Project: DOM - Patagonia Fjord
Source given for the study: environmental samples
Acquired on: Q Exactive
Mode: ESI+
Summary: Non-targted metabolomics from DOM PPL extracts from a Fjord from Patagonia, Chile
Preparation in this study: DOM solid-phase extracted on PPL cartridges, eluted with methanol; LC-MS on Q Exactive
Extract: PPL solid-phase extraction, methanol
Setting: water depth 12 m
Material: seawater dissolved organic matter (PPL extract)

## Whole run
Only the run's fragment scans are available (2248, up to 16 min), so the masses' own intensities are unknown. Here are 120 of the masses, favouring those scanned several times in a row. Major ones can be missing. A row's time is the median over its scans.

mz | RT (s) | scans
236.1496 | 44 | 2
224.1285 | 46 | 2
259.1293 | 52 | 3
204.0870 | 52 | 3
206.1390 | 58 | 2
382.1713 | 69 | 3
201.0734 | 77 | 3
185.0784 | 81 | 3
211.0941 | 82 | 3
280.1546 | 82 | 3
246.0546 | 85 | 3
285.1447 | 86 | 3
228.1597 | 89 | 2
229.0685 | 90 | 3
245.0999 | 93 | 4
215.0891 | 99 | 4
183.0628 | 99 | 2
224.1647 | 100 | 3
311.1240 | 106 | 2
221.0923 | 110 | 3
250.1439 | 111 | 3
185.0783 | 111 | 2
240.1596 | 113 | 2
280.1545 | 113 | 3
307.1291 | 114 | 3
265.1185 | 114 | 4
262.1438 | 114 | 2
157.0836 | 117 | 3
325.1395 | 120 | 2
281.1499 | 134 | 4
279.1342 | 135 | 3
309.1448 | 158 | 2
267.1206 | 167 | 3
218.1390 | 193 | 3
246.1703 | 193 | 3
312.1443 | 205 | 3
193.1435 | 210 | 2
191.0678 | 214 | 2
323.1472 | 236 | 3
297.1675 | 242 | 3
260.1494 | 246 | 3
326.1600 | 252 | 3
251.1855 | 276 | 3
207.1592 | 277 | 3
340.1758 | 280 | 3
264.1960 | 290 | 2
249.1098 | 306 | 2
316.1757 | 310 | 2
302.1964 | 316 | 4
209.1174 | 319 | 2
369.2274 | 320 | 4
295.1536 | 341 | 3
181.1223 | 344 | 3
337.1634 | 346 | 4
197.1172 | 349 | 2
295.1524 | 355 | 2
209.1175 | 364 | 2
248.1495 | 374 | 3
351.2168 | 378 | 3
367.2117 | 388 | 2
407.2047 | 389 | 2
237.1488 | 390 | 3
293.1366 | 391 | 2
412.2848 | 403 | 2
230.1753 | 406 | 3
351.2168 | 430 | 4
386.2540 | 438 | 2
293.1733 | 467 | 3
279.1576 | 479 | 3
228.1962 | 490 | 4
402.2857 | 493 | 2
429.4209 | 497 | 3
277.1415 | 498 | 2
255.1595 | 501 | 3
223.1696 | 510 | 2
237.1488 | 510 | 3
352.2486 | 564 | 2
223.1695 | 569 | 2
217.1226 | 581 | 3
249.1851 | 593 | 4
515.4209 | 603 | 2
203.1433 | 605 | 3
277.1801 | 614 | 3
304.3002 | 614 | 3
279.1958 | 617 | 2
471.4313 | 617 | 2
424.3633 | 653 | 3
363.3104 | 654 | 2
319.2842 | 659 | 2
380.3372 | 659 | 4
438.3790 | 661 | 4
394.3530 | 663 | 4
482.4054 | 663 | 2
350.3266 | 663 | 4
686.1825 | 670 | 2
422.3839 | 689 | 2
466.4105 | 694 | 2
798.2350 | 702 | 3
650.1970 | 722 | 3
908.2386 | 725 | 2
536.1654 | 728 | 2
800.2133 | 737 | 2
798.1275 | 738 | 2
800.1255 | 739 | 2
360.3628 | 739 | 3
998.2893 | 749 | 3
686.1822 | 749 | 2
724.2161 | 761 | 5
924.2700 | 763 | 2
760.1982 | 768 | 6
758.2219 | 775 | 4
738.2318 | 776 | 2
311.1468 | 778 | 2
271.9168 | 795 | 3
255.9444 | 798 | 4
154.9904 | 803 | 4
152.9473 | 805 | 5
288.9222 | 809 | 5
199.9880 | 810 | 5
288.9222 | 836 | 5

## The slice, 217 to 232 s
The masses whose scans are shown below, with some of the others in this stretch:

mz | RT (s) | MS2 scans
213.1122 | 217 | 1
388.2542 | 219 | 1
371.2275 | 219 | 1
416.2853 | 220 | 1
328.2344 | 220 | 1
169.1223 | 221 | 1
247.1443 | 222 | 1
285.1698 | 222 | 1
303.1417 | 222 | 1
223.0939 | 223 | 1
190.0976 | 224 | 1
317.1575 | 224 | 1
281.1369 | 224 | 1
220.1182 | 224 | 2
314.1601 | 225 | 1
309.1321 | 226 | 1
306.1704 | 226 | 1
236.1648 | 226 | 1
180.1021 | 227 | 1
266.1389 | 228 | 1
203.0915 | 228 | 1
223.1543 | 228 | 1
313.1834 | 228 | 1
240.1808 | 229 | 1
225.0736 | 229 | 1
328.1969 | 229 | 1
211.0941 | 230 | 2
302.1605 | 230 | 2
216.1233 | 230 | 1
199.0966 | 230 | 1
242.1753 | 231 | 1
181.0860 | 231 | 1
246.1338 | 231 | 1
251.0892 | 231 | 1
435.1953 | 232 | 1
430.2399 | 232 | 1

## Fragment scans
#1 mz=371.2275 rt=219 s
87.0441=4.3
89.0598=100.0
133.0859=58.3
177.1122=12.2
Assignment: Octaethylene glycol, OCCOCCOCCOCCOCCOCCOCCOCCO; C16H34O9, [M+H]+. No standard was run. Class: Organooxygen compounds.
Chance of each structure for C16H34O9 [M+H]+:
  Octaethylene glycol, OCCOCCOCCOCCOCCOCCOCCOCCO: 92%
  none of these: 8%
Annotated peaks:
  177.1122: C8H17O4+ from *CCOCCOCCOCCO
  133.0859: C6H13O3+ from *CCOCCOCCO
  89.0598: C4H9O2+ from *CCOCCO
  87.0441: C4H7O2+

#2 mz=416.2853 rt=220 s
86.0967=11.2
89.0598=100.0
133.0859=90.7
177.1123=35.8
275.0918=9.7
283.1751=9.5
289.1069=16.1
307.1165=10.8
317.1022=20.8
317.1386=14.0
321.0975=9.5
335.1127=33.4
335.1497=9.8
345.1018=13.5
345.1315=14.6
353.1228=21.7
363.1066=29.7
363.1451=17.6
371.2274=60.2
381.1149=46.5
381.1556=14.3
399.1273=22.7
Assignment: Likely formula C18H38O9 ([M+NH4]+, ion C18H42NO9+).
Annotated peaks:
  371.2274: C16H35O9+ loss of C2H7N
  283.1751: C12H27O7+
  177.1123: C8H17O4+
  133.0859: C6H13O3+
  89.0598: C4H9O2+

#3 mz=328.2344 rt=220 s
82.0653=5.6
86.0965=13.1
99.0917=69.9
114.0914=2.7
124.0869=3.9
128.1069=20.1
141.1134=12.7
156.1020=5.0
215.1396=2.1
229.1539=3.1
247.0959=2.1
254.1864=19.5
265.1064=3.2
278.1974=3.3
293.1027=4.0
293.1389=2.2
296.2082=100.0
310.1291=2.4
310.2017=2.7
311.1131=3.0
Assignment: Tentative composition C15H30N5O3+.
Annotated peaks:
  296.2082: C14H26N5O2+ loss of CH4O
  254.1864: C13H24N3O2+ loss of C2H6N2O
  156.1020: C8H14NO2+
  141.1134: C6H13N4+
  128.1069: C7H14NO+
  99.0917: C5H11N2+
  86.0965: C5H12N+
  82.0653: C5H8N+

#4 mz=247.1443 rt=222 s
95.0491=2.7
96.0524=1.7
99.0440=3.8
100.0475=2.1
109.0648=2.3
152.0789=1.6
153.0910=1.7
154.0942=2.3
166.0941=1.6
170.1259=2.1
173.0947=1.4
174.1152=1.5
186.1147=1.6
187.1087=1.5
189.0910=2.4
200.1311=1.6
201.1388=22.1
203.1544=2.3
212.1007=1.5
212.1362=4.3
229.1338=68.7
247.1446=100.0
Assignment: Composition C14H19N2O2+; not identified further.
Annotated peaks:
  247.1446: C14H19N2O2+ (precursor)
  229.1338: C14H17N2O+ loss of H2O
  201.1388: C13H17N2+ loss of CH2O2
  99.0440: C5H7O2+

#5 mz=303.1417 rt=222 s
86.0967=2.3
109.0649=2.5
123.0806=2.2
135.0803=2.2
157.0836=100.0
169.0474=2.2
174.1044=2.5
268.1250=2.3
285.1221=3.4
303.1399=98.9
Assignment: Likely formula C12H24O7 ([M+Na]+, ion C12H24NaO7+).
Annotated peaks:
  303.1399: C12H24NaO7+ (precursor)
  157.0836: C6H14NaO3+

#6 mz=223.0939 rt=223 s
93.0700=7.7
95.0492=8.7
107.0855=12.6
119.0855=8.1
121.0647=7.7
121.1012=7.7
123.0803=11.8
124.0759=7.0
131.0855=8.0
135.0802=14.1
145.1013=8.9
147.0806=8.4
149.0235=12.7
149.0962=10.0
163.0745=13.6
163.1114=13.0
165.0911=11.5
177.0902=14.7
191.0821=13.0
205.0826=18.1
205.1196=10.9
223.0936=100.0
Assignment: Tentative composition C10H16NaO4+.
Annotated peaks:
  223.0936: C10H16NaO4+ (precursor)
  205.0826: C10H14NaO3+ loss of H2O
  165.0911: C10H13O2+
  163.0745: C10H11O2+
  149.0962: C10H13O+
  147.0806: C10H11O+
  135.0802: C9H11O+
  131.0855: C10H11+
  121.0647: C8H9O+
  119.0855: C9H11+
  107.0855: C8H11+
  95.0492: C6H7O+
  93.0700: C7H9+

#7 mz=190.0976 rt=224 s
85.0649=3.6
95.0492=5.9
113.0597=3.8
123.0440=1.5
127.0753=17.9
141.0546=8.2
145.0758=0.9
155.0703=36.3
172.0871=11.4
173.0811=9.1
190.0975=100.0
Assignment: Composition C10H12N3O+; not identified further. A better scan would help confirm this.

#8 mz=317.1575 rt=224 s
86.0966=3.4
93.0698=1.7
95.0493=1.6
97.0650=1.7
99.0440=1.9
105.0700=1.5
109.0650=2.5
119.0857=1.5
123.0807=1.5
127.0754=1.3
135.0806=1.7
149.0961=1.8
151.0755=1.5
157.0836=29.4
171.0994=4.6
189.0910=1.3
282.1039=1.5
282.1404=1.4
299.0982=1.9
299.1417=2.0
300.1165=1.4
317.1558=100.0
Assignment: Mass differences fit C6H10O4 to 171.0994. Low-mass fragments fit 149.0961 C10H13O+, 135.0806 C9H11O+, 119.0857 C9H11+, 109.0650 C7H9O+, 99.0440 C5H7O2+, 97.0650 C6H9O+, 95.0493 C6H7O+, 93.0698 C7H9+, 86.0966 C5H12N+.

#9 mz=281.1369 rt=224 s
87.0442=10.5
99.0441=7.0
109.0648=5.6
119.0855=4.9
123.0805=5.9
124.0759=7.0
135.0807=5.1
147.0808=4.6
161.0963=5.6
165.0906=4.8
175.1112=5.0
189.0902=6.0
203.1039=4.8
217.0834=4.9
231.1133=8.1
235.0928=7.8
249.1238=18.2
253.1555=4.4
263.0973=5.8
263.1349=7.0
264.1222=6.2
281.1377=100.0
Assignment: Tentative composition C15H21O5+.
Annotated peaks:
  281.1377: C15H21O5+ (precursor)
  189.0902: C12H13O2+ loss of C3H8O3
  175.1112: C12H15O+
  165.0906: C10H13O2+
  161.0963: C11H13O+
  147.0808: C10H11O+
  135.0807: C9H11O+
  119.0855: C9H11+
  109.0648: C7H9O+
  99.0441: C5H7O2+
  87.0442: C4H7O2+

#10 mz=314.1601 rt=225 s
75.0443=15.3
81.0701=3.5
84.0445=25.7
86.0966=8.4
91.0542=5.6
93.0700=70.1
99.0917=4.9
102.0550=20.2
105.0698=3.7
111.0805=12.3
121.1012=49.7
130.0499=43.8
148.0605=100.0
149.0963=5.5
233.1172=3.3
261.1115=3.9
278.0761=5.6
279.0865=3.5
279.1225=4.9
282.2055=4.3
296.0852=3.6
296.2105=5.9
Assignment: Level 2: C15H23NO6 | [M+H]+ | C(CC(NCC=C(C)CCC=C(C)C(=O)O)C(=O)O)C(=O)O.
Annotated peaks:
  149.0963: C10H13O+
  148.0605: C5H10NO4+ from *NC(CCC(=O)O)C(=O)O
  130.0499: C5H8NO3+
  111.0805: C7H11O+
  105.0698: C8H9+
  102.0550: C4H8NO2+
  93.0700: C7H9+
  91.0542: C7H7+
  84.0445: C4H6NO+
  81.0701: C6H9+
  75.0443: C3H7O2+

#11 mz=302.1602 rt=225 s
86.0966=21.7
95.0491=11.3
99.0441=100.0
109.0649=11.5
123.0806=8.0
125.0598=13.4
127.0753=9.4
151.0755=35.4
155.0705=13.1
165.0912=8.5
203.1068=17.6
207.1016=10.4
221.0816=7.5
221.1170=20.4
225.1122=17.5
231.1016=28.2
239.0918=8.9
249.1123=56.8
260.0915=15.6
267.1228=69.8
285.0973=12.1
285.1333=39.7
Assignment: Composition C14H24NO6+; not identified further.
Annotated peaks:
  285.1333: C14H21O6+ loss of NH3
  267.1228: C14H19O5+ loss of H2O + NH3
  249.1123: C14H17O4+ loss of 2 H2O + NH3
  239.0918: C12H15O5+
  231.1016: C14H15O3+
  225.1122: C12H17O4+ loss of C2H7NO2
  221.1170: C13H17O3+
  221.0816: C12H13O4+
  207.1016: C12H15O3+
  203.1068: C13H15O2+
  165.0912: C10H13O2+
  155.0705: C8H11O3+
  151.0755: C9H11O2+
  127.0753: C7H11O2+
  125.0598: C7H9O2+
  109.0649: C7H9O+
  99.0441: C5H7O2+
  95.0491: C6H7O+

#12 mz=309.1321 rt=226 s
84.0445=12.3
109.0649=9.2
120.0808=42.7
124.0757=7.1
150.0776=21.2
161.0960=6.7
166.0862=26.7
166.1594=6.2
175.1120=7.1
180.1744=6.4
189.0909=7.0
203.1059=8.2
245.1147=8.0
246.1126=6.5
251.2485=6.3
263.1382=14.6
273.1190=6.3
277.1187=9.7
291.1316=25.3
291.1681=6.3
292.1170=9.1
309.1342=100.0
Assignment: Mass differences fit CH2O2 + H2O to 245.1147. Low-mass fragments fit 166.0862 C9H12NO2+, 150.0776 C6H8N5+, 124.0757 C7H10NO+, 120.0808 C8H10N+, 109.0649 C7H9O+, 84.0445 C4H6NO+. Possible markers: 120.0808 (phenylalanine immonium), 84.0445 (glutamate or glutamine fragment).

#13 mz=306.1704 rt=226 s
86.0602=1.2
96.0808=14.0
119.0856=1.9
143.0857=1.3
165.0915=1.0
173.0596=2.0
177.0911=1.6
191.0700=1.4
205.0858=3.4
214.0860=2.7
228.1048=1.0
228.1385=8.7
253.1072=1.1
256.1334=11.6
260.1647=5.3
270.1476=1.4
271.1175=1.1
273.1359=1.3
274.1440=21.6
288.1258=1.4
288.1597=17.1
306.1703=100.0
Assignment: Likely formula C17H23NO4 ([M+H]+, ion C17H24NO4+).
Annotated peaks:
  306.1703: C17H24NO4+ (precursor)
  288.1597: C17H22NO3+ loss of H2O
  274.1440: C16H20NO3+ loss of CH4O
  260.1647: C16H22NO2+ loss of CH2O2
  256.1334: C16H18NO2+
  228.1385: C15H18NO+ loss of C2H6O3
  205.0858: C12H13O3+
  191.0700: C11H11O3+
  177.0911: C11H13O2+
  173.0596: C11H9O2+
  165.0915: C10H13O2+
  143.0857: C11H11+
  119.0856: C9H11+
  96.0808: C6H10N+
  86.0602: C4H8NO+

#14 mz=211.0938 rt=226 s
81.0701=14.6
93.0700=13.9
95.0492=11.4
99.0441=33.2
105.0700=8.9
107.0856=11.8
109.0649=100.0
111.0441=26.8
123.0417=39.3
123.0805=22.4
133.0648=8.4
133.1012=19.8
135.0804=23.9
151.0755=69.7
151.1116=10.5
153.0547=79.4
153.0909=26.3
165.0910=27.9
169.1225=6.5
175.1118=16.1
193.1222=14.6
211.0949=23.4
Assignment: Tentative composition C9H16NaO4+. A better scan would help confirm this.
Annotated peaks:
  211.0949: C9H16NaO4+ (precursor)
  153.0909: C9H13O2+
  151.0755: C9H11O2+
  135.0804: C9H11O+
  133.0648: C9H9O+
  123.0417: C5H8NaO2+ loss of C4H8O2
  111.0441: C6H7O2+
  109.0649: C7H9O+
  107.0856: C8H11+
  105.0700: C8H9+
  99.0441: C5H7O2+
  95.0492: C6H7O+
  93.0700: C7H9+
  81.0701: C6H9+

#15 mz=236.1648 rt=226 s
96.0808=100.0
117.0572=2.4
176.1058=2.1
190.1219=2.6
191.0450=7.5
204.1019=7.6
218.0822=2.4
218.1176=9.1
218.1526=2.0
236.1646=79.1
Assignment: Composition C14H22NO2+; not identified further.
Annotated peaks:
  236.1646: C14H22NO2+ (precursor)
  96.0808: C6H10N+

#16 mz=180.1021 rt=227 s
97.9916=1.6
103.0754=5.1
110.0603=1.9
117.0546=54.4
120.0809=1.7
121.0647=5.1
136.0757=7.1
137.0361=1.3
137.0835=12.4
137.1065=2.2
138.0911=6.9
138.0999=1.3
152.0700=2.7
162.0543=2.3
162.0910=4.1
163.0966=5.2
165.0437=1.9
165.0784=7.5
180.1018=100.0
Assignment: Likely formula C10H13NO2 ([M+H]+, ion C10H14NO2+).

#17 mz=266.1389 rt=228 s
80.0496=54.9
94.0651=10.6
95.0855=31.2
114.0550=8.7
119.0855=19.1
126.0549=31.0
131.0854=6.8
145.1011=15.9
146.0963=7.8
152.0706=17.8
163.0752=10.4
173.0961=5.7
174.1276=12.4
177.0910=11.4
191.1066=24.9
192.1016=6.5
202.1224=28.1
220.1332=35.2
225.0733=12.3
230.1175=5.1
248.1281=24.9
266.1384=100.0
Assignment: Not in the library, but it fragments like 3-Pyrrolidineacetic acid, 2-carboxy-4-[(1Z,3E,5R)-5-carboxy-1-methyl-1,3-hexadien-1-yl]-, (2S,3S,4S)- (CC(=CC=CC(C)C(=O)O)C1CNC(C(=O)O)C1CC(=O)O) offset by -46.0055 = -CH2O2. That gives C14H19NO4 ([M+H]+). The link is tentative.
Annotated peaks:
  266.1384: C14H20NO4+ (precursor)
  248.1281: C14H18NO3+ loss of H2O
  230.1175: C14H16NO2+ loss of 2 H2O
  220.1332: C13H18NO2+ loss of CH2O2
  202.1224: C13H16NO+ loss of CH2O2 + H2O
  192.1016: C11H14NO2+ loss of C3H6O2
  191.1066: C12H15O2+ loss of C2H5NO2
  174.1276: C12H16N+ loss of C2H4O4
  173.0961: C12H13O+ loss of C2H7NO3
  152.0706: C8H10NO2+
  146.0963: C10H12N+
  145.1011: C11H13+
  131.0854: C10H11+
  126.0549: C6H8NO2+
  119.0855: C9H11+
  95.0855: C7H11+
  94.0651: C6H8N+
  80.0496: C5H6N+

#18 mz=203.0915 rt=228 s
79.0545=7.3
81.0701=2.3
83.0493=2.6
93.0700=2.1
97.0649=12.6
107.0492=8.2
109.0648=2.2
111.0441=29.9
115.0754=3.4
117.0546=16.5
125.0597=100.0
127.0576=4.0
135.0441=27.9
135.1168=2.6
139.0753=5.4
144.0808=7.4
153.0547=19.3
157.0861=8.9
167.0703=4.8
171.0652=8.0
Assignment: Composition C9H15O5+; not identified further.
Annotated peaks:
  171.0652: C8H11O4+ loss of CH4O
  167.0703: C9H11O3+ loss of 2 H2O
  157.0861: C8H13O3+ loss of CH2O2
  153.0547: C8H9O3+
  139.0753: C8H11O2+ loss of CH2O2 + H2O
  135.0441: C8H7O2+
  125.0597: C7H9O2+ loss of C2H6O3
  117.0546: C5H9O3+ loss of C4H6O2
  111.0441: C6H7O2+ loss of C3H8O3
  107.0492: C7H7O+
  97.0649: C6H9O+
  79.0545: C6H7+

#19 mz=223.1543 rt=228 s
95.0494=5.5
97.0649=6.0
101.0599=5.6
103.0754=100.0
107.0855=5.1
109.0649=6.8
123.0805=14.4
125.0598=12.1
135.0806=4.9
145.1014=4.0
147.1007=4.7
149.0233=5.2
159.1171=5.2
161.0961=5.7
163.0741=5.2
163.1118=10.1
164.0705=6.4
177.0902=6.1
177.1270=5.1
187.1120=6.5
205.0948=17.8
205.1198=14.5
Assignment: [M+H]+ of C10H22O5; a weak lead is Tetraglyme, COCCOCCOCCOCCOC or something close to it.
Annotated peaks:
  147.1007: C7H15O3+ loss of C3H8O2
  135.0806: C9H11O+
  125.0598: C7H9O2+
  109.0649: C7H9O+
  107.0855: C8H11+
  103.0754: C5H11O2+
  101.0599: C5H9O2+
  97.0649: C6H9O+
  95.0494: C6H7O+

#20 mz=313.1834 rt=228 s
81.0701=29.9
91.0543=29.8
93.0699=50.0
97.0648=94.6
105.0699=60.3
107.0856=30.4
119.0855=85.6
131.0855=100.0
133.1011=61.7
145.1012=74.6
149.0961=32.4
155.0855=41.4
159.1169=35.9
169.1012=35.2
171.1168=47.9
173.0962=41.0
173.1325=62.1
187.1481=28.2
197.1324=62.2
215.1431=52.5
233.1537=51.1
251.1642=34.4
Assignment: Formula candidates: C17H29O3S+ 0.83. Assuming C17H29O3S+: peaks explained: 251.1642 C15H23O3+, 233.1537 C15H21O2+, 215.1431 C15H19O+, 197.1324 C15H17+, 187.1481 C14H19+, 173.1325 C13H17+, 171.1168 C13H15+, 169.1012 C13H13+, 159.1169 C12H15+, 155.0855 C12H11+, 149.0961 C10H13O+, 145.1012 C11H13+, 133.1011 C10H13+, 131.0855 C10H11+, 119.0855 C9H11+, 107.0856 C8H11+, 105.0699 C8H9+, 97.0648 C6H9O+, 93.0699 C7H9+, 91.0543 C7H7+, 81.0701 C6H9+.

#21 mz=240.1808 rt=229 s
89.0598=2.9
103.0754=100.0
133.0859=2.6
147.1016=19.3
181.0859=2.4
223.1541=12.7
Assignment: Elutes with scan 19, and the two masses fit one molecule, C10H22O5, as [M+H]+ there and [M+NH4]+ here. Tetraglyme, COCCOCCOCCOCCOC; C10H22O5, [M+NH4]+. No standard was run. Class: Organooxygen compounds.
Chance of each structure for C10H22O5 [M+NH4]+:
  Tetraglyme, COCCOCCOCCOCCOC: 97%
  none of these: 3%
Annotated peaks:
  223.1541: C10H23O5+ loss of NH3
  147.1016: C7H15O3+ from *CCOCCOCCOC
  103.0754: C5H11O2+ from *CCOCCOC

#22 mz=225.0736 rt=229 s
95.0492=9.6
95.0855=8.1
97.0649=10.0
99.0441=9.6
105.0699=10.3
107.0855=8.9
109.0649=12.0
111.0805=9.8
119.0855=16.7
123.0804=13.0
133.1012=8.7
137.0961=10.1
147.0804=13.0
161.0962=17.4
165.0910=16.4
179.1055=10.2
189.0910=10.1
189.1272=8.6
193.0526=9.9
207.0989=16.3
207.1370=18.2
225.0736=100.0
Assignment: Tentative composition C9H14NaO5+.
Annotated peaks:
  225.0736: C9H14NaO5+ (precursor)
  111.0805: C7H11O+
  109.0649: C7H9O+
  107.0855: C8H11+
  105.0699: C8H9+
  99.0441: C5H7O2+
  97.0649: C6H9O+
  95.0855: C7H11+
  95.0492: C6H7O+

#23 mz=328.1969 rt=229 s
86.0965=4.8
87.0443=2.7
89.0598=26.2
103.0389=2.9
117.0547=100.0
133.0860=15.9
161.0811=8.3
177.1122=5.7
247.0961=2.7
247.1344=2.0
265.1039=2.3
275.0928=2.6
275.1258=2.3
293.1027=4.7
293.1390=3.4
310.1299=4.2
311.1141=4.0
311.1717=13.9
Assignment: [M+NH4]+ of C13H26O8; a weak lead is COC(=O)COCCOCCOCCOCCOCCO or something close to it.
Chance of each structure for C13H26O8 [M+NH4]+:
  COC(=O)COCCOCCOCCOCCOCCO: 24%
  none of these: 76%
Annotated peaks:
  177.1122: C8H17O4+
  161.0811: C7H13O4+
  133.0860: C6H13O3+
  117.0547: C5H9O3+
  89.0598: C4H9O2+

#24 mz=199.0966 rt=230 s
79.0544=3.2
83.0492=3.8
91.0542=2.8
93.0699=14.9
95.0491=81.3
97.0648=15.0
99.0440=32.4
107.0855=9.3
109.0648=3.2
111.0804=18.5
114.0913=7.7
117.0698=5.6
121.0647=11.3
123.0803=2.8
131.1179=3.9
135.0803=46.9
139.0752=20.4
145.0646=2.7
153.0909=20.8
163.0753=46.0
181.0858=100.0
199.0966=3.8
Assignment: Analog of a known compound (CC=CC(CC(=O)O)CC(=O)O); mass difference +26.0157, +C2H2. Formula C10H14O4, [M+H]+. Treat the relationship as a lead only.
Annotated peaks:
  199.0966: C10H15O4+ (precursor)
  181.0858: C10H13O3+ loss of H2O
  163.0753: C10H11O2+ loss of 2 H2O
  153.0909: C9H13O2+ loss of CH2O2
  139.0752: C8H11O2+ loss of C2H4O2
  135.0803: C9H11O+ loss of CH2O2 + H2O
  121.0647: C8H9O+ loss of C2H6O3
  117.0698: C9H9+
  111.0804: C7H11O+ loss of C3H4O3
  109.0648: C7H9O+ loss of C3H6O3
  107.0855: C8H11+ loss of C2H4O4
  95.0491: C6H7O+
  91.0542: C7H7+
  79.0544: C6H7+

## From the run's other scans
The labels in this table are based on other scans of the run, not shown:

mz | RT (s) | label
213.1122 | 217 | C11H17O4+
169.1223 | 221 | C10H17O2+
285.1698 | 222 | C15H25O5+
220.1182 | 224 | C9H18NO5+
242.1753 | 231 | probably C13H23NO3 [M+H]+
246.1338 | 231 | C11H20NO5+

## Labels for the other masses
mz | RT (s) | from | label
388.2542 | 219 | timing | probably [M+NH4]+ of the molecule that gives 371.2275 (Octaethylene glycol), usually a lab contaminant
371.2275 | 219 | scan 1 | Octaethylene glycol, C16H34O9 [M+H]+, usually a lab contaminant
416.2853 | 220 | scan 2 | probably C18H38O9 [M+NH4]+, in a PEG-type series, so probably a contaminant
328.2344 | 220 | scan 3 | tentatively C15H30N5O3+
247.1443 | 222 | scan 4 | C14H19N2O2+
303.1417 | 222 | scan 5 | probably C12H24O7 [M+Na]+
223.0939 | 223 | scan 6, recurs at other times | tentatively C10H16NaO4+ (perhaps background, or a peak's tail)
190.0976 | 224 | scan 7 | probably C10H12N3O+
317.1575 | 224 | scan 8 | unknown
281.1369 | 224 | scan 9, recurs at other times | tentatively C15H21O5+ (perhaps background, or a peak's tail)
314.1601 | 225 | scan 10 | putatively CC(=CCNC(CCC(=O)O)C(=O)O)CCC=C(C)C(=O)O, C15H23NO6 [M+H]+
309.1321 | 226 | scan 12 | unknown
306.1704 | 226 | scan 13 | probably C17H23NO4 [M+H]+
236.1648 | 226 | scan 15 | C14H22NO2+
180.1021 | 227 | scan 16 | probably C10H13NO2 [M+H]+
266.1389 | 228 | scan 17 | probably C14H19NO4 [M+H]+
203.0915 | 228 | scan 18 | C9H15O5+
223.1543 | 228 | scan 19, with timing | probably [M+H]+ of the molecule that gives 240.1808 (Tetraglyme), usually a lab contaminant
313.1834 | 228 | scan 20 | unknown
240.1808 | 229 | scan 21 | Tetraglyme, C10H22O5 [M+NH4]+, usually a lab contaminant
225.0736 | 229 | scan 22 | tentatively C9H14NaO5+
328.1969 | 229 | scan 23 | tentatively COC(=O)COCCOCCOCCOCCOCCO or an isomer, C13H26O8 [M+NH4]+, usually a lab contaminant
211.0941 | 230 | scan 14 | tentatively C9H16NaO4+
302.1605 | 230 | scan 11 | C14H24NO6+
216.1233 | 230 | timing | probably [M+NH4]+ of the molecule that gives 199.0966 (C10H14O4)
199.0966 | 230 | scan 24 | probably C10H14O4 [M+H]+
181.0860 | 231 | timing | probably [M+H-H2O]+ of the molecule that gives 199.0966 (C10H14O4)
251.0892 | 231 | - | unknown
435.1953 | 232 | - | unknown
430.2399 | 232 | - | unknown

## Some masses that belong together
- At 219 s, 2 masses probably come from one molecule, Octaethylene glycol (C16H34O9), usually a lab contaminant: 371.2275 [M+H]+ and 388.2542 [M+NH4]+.
- At 229 s, 2 masses probably come from one molecule, Tetraglyme (C10H22O5), usually a lab contaminant: 240.1808 [M+NH4]+ and 223.1543 [M+H]+.
- At 230 s, 3 masses probably come from one molecule, C10H14O4: 199.0966 [M+H]+, 216.1233 [M+NH4]+ and 181.0860 [M+H-H2O]+.